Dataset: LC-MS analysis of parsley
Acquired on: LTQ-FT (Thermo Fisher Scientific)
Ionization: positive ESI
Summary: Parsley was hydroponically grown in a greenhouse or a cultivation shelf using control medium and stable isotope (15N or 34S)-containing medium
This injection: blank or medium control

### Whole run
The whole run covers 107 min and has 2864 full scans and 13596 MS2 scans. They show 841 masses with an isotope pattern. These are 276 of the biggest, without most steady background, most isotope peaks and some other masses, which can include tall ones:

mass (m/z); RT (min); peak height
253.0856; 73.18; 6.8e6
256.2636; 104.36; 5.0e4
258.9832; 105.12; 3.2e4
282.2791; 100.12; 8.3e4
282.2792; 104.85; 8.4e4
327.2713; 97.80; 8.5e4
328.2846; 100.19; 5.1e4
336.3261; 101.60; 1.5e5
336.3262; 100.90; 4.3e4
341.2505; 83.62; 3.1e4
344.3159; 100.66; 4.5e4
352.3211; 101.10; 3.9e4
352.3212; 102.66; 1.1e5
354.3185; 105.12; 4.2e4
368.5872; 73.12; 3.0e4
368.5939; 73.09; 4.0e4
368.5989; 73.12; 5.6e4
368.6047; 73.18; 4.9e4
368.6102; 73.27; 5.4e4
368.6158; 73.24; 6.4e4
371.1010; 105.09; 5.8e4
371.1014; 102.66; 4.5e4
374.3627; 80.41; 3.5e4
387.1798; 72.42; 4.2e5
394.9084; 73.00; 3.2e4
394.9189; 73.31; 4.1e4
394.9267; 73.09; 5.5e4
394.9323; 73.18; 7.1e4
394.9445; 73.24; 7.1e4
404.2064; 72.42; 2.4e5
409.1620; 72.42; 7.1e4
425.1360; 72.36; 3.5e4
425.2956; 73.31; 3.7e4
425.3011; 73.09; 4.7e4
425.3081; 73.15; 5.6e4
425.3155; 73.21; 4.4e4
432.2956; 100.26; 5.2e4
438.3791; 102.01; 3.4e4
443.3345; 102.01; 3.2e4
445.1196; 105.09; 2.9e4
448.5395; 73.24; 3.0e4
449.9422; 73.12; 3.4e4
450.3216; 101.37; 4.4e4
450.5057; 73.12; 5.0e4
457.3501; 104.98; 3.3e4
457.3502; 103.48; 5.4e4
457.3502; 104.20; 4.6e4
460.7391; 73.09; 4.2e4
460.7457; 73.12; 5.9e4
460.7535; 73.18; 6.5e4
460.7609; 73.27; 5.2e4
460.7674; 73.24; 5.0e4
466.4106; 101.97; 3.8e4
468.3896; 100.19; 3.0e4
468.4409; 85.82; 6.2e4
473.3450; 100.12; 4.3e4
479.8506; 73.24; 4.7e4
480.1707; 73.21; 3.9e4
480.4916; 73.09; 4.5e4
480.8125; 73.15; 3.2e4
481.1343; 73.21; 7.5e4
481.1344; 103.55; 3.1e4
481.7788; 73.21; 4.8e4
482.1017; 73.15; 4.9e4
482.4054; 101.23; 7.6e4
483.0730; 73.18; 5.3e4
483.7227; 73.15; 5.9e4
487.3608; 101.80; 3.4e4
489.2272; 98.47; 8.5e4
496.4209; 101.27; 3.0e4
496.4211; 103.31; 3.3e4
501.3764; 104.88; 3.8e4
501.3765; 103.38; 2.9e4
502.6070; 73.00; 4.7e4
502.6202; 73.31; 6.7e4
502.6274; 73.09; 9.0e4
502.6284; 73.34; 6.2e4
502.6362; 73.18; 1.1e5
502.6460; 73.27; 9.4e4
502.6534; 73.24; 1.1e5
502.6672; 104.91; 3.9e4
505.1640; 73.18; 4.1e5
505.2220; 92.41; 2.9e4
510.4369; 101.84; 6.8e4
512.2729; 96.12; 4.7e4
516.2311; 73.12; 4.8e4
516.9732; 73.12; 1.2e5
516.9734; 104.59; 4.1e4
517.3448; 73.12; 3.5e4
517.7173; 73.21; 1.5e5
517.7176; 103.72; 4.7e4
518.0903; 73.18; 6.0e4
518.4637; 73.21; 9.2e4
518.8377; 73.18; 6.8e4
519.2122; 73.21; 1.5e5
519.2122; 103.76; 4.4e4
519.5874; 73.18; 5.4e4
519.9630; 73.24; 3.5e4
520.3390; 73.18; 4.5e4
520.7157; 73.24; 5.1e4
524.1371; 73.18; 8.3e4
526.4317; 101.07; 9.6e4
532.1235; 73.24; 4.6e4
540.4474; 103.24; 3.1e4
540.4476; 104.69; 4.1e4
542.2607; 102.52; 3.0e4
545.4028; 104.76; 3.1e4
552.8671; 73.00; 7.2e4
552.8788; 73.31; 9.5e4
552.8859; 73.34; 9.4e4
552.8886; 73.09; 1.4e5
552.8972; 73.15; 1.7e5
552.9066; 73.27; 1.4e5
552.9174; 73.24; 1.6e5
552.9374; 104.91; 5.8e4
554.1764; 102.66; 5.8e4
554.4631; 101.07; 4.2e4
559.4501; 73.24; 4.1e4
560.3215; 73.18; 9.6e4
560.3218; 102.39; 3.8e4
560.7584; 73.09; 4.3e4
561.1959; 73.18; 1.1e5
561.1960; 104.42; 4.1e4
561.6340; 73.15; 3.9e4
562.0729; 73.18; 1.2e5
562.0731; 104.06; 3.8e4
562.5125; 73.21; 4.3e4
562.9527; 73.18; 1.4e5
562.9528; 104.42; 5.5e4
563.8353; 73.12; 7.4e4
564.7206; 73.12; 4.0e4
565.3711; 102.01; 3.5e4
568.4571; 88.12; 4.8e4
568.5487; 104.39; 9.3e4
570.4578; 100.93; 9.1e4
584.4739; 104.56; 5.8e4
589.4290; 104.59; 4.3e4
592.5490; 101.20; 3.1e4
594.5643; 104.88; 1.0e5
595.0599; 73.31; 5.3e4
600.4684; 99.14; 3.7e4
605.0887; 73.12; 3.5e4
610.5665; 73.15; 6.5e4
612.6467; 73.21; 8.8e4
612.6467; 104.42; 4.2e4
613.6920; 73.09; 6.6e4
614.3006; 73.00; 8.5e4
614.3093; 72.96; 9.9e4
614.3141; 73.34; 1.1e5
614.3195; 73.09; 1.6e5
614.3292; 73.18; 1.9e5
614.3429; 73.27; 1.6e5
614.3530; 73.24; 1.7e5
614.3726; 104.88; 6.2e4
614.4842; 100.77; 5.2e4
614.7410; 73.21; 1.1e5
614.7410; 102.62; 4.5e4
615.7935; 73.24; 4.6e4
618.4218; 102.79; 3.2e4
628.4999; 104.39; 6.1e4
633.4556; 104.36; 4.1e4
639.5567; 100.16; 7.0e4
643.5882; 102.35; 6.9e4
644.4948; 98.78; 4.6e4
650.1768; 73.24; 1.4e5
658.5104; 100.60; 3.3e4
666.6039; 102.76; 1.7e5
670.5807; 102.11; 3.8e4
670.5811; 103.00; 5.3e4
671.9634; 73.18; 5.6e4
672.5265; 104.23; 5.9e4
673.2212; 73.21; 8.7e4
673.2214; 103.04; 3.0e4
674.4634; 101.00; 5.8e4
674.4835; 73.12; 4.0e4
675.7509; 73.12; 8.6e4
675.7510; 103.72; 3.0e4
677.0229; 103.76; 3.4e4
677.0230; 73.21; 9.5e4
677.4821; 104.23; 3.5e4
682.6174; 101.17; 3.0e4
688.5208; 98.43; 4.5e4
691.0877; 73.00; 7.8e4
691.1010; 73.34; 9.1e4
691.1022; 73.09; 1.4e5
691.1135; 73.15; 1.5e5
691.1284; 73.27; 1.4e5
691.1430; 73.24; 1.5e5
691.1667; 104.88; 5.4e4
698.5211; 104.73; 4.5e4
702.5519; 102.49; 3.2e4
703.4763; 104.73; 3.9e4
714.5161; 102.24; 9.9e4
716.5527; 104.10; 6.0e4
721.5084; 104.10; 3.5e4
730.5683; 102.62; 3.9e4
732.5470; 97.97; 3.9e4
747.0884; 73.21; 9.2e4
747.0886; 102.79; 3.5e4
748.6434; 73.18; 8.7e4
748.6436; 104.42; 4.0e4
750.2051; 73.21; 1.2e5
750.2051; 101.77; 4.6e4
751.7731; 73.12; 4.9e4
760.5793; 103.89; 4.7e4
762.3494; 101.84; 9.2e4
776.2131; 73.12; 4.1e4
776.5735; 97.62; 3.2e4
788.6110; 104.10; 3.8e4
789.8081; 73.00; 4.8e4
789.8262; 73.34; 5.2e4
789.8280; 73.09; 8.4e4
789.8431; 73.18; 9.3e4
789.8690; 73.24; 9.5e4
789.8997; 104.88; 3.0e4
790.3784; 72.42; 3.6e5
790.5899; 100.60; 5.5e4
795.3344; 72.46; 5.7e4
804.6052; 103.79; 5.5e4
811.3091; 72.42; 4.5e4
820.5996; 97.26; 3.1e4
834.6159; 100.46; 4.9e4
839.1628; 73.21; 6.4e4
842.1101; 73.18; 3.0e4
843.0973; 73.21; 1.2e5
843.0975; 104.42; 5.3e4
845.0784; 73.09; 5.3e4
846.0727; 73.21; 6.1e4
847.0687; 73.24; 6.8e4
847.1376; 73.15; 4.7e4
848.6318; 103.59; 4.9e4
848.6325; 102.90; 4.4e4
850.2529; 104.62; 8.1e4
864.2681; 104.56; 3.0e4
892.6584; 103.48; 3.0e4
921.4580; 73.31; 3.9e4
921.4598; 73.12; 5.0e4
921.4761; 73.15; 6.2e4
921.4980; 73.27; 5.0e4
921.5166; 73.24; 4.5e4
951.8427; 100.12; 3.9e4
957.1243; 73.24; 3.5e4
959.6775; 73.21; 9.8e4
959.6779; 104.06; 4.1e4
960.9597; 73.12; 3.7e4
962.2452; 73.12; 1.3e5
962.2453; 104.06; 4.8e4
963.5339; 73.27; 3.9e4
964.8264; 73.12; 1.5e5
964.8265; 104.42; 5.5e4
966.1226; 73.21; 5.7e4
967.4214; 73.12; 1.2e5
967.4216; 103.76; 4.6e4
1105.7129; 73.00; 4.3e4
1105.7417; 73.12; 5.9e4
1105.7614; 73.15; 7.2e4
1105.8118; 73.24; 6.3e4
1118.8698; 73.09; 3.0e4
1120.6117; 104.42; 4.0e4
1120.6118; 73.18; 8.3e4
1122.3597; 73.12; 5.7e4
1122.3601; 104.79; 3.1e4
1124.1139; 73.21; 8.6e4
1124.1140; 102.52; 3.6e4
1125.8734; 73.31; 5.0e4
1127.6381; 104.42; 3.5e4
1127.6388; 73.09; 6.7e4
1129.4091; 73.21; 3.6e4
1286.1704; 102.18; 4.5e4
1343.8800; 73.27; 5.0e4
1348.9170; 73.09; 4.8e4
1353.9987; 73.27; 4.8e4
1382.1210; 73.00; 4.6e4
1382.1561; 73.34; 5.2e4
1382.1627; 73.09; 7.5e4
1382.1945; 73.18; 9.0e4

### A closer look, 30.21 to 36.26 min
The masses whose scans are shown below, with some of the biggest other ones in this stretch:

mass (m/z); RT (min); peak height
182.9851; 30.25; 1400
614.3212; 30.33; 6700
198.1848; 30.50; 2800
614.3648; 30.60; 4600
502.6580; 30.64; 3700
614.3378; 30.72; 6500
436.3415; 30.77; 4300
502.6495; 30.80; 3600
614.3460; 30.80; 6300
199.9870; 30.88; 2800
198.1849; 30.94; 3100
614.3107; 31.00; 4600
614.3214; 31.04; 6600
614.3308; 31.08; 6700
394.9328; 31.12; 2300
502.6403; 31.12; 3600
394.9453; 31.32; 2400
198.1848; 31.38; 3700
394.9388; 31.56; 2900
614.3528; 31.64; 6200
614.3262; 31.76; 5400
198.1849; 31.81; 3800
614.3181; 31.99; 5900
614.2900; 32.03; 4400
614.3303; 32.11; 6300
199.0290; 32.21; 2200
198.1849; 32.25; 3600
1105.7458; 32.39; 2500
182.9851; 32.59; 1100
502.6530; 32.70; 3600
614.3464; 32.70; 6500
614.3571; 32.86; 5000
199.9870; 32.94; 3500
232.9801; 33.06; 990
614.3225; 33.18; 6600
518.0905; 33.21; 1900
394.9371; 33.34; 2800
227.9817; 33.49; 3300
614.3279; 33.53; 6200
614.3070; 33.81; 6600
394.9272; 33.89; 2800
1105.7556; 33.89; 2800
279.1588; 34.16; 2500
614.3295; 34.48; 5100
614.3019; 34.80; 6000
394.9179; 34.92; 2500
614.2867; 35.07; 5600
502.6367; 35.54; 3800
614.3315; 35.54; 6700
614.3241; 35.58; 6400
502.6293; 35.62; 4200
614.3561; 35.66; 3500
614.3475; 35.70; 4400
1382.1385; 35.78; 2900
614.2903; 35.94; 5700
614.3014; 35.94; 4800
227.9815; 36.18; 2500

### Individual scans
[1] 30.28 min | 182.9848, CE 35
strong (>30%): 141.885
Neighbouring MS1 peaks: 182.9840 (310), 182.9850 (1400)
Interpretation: Reads as inorganic or metal-containing ion. Estimated probability 0.65.

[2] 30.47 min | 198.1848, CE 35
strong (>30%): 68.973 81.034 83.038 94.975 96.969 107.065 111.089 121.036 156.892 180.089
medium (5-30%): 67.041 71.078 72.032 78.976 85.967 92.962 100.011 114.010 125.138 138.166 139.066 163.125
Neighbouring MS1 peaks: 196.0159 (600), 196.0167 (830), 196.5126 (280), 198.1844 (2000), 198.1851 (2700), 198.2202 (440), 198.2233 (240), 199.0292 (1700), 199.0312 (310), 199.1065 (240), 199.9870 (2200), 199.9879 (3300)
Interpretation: Formula: undetermined. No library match.

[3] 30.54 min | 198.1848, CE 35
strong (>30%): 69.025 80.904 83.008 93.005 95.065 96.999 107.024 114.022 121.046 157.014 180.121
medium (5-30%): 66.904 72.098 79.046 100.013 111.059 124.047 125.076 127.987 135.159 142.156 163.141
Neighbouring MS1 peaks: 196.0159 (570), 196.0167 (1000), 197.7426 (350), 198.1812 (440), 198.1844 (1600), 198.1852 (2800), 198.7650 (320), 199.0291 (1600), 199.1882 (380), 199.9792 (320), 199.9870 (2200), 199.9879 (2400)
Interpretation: Tentative composition C12H24NO+. Much of the strong signal is not assigned to this ion.

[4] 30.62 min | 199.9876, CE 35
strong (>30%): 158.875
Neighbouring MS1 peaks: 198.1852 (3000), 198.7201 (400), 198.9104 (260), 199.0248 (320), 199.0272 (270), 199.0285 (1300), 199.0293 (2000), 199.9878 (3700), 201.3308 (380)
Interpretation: Reads as inorganic or metal-containing ion. This scan alone may not settle the call. Estimated probability 0.78.

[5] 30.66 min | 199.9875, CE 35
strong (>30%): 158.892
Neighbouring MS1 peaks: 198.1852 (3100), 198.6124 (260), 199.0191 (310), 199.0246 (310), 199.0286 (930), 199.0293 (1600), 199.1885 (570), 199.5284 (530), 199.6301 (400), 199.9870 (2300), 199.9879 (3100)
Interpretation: Reads as inorganic or metal-containing ion. Estimated probability 0.80. The spectrum may be mixed.

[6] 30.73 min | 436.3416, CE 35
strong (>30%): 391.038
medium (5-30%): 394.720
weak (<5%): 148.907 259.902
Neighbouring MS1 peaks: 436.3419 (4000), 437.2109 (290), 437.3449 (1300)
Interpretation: Tentative composition C26H46NO4+. Much of the strong signal is not assigned to this ion.

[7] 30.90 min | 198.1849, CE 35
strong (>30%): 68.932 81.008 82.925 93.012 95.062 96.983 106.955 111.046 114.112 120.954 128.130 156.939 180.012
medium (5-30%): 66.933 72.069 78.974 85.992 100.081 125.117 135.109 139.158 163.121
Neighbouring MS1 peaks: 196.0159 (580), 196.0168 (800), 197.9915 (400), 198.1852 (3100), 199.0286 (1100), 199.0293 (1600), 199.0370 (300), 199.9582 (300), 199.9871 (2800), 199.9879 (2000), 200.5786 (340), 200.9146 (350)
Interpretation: Tentative composition C12H24NO+. Much of the strong signal is not assigned to this ion.

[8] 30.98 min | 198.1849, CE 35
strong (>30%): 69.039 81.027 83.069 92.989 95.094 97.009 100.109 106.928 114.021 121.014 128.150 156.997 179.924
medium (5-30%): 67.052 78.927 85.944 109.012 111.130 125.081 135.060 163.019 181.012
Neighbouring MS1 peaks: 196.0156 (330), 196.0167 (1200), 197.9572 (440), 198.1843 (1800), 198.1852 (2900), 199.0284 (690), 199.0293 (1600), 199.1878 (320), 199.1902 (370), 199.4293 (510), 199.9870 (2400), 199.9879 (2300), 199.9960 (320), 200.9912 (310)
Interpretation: Tentative composition C12H24NO+. Much of the strong signal is not assigned to this ion.

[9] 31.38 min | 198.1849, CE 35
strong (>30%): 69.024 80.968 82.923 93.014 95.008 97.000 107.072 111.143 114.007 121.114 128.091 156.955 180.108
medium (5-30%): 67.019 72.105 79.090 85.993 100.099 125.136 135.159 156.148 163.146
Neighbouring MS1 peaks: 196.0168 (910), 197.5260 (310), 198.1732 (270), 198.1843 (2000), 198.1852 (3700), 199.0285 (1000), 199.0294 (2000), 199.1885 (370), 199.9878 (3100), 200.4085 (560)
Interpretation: Tentative composition C12H24NO+. Much of the strong signal is not assigned to this ion.

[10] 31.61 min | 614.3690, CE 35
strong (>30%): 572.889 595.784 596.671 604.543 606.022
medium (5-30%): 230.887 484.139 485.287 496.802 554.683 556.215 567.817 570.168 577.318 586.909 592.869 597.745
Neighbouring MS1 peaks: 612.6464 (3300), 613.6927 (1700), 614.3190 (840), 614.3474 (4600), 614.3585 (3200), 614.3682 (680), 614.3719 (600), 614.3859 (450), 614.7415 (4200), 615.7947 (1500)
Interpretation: Tentative composition C36H48N5O4+. Much of the strong signal is not assigned to this ion. The spectrum may be mixed.

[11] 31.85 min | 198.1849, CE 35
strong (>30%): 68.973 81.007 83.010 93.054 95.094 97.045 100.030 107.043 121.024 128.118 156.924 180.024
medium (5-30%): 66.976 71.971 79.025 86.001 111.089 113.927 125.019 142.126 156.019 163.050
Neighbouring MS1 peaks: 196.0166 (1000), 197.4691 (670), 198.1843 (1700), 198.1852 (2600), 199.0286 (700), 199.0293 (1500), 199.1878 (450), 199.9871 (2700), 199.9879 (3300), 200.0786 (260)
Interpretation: Fragments with one fitting formula: 128.118 C6H14N3+. Formula: undetermined. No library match. The spectrum may be mixed.

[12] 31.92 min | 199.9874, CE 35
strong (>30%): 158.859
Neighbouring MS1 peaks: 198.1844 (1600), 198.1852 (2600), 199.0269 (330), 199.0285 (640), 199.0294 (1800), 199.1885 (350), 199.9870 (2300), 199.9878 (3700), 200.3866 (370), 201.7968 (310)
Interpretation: Reads as inorganic or metal-containing ion. This scan alone may not settle the call. Estimated probability 0.78.

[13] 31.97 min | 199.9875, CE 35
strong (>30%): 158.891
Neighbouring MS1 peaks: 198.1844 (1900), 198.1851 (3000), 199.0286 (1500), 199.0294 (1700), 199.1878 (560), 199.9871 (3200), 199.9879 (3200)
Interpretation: Reads as inorganic or metal-containing ion. This scan alone may not settle the call. Estimated probability 0.78. The spectrum may be mixed.

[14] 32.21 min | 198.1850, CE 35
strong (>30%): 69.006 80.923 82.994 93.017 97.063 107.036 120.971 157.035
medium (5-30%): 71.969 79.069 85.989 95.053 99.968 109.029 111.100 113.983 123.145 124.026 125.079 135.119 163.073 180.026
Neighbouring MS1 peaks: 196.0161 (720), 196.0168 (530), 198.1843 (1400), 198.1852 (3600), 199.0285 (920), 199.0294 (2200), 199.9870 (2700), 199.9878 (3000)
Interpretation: Tentative composition C12H24NO+. Much of the strong signal is not assigned to this ion.

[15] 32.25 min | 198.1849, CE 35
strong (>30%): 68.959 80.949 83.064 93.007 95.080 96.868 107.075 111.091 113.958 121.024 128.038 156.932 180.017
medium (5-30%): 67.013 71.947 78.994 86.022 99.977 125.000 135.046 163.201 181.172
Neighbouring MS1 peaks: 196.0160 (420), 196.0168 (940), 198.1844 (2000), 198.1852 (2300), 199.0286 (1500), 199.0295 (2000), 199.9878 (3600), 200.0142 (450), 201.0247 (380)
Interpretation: Tentative composition C12H24NO+. Much of the strong signal is not assigned to this ion.

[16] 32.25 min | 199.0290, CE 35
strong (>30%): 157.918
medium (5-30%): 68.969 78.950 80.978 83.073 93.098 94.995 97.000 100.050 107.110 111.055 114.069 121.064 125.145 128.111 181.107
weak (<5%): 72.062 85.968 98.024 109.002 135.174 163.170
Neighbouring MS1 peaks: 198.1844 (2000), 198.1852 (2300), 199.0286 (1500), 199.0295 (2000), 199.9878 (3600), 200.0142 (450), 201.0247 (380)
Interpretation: Fragments with one fitting formula: 111.055 C5H7N2O+, 100.050 C3H6N3O+. Formula: undetermined. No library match.

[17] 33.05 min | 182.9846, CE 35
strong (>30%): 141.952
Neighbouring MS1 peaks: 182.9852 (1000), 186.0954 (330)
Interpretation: Reads as inorganic or metal-containing ion. Estimated probability 0.65.

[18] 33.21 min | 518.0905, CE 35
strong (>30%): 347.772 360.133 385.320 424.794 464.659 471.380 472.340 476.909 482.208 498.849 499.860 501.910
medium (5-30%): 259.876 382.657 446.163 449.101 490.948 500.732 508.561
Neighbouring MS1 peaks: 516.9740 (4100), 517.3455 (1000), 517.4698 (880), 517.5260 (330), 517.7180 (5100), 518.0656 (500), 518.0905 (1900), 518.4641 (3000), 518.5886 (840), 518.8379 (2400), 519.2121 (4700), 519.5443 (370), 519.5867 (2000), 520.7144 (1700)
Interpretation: Reads as inorganic or metal-containing ion. Estimated probability 0.65. The spectrum may be mixed.

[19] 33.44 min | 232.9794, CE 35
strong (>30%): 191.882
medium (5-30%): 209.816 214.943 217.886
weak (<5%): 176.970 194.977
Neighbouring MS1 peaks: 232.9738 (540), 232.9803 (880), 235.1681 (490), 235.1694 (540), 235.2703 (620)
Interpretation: Reads as inorganic or metal-containing ion. Estimated probability 0.80.

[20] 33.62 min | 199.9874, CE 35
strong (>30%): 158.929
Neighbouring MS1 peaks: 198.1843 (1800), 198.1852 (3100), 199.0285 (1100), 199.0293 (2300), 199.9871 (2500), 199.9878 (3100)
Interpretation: Reads as inorganic or metal-containing ion. Estimated probability 0.65.

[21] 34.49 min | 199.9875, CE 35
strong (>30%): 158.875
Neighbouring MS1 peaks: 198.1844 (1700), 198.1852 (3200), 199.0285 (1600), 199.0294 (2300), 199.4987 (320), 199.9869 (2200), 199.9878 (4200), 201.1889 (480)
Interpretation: Reads as inorganic or metal-containing ion. This scan alone may not settle the call. Estimated probability 0.78.

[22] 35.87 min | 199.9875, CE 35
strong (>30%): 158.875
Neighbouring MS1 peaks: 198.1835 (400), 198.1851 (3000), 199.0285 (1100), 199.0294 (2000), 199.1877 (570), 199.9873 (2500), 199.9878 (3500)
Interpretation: Reads as inorganic or metal-containing ion. Estimated probability 0.65.

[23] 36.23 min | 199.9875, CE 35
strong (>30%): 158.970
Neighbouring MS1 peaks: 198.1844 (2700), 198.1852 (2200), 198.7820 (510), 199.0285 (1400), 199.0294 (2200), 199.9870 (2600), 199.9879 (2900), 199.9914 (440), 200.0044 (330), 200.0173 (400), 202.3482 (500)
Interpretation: Reads as inorganic or metal-containing ion. This scan alone may not settle the call. Estimated probability 0.78. The spectrum may be mixed.

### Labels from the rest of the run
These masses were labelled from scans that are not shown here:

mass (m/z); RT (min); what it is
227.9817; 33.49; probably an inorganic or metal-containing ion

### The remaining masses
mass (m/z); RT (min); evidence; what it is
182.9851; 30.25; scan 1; probably an inorganic or metal-containing ion
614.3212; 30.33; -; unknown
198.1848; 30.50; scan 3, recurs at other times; tentatively C12H24NO+ (the spectrum may be mixed) (perhaps background, or a peak's tail)
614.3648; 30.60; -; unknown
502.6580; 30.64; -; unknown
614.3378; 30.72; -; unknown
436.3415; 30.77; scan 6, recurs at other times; tentatively C26H46NO4+ (the spectrum may be mixed) (perhaps background, or a peak's tail)
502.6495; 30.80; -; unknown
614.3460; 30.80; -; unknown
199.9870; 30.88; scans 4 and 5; probably an inorganic or metal-containing ion
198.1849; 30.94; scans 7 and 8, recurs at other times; tentatively C12H24NO+ (the spectrum may be mixed) (perhaps background, or a peak's tail)
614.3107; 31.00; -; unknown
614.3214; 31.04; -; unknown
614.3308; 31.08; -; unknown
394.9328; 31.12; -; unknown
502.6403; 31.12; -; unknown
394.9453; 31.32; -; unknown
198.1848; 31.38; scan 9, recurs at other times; tentatively C12H24NO+ (the spectrum may be mixed) (perhaps background, or a peak's tail)
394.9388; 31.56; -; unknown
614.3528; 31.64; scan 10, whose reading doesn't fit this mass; unknown
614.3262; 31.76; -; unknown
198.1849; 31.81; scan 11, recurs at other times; unknown (perhaps background, or a peak's tail)
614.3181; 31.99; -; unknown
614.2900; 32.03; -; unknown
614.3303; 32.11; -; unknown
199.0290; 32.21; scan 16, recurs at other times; unknown (perhaps background, or a peak's tail)
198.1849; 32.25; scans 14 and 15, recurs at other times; tentatively C12H24NO+ (the spectrum may be mixed) (perhaps background, or a peak's tail)
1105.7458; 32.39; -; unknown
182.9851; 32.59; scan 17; probably an inorganic or metal-containing ion
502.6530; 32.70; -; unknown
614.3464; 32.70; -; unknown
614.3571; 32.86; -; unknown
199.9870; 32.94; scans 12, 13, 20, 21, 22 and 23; probably an inorganic or metal-containing ion
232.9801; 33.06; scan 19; probably an inorganic or metal-containing ion
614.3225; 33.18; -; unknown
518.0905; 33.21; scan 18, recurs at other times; probably an inorganic or metal-containing ion (perhaps background, or a peak's tail)
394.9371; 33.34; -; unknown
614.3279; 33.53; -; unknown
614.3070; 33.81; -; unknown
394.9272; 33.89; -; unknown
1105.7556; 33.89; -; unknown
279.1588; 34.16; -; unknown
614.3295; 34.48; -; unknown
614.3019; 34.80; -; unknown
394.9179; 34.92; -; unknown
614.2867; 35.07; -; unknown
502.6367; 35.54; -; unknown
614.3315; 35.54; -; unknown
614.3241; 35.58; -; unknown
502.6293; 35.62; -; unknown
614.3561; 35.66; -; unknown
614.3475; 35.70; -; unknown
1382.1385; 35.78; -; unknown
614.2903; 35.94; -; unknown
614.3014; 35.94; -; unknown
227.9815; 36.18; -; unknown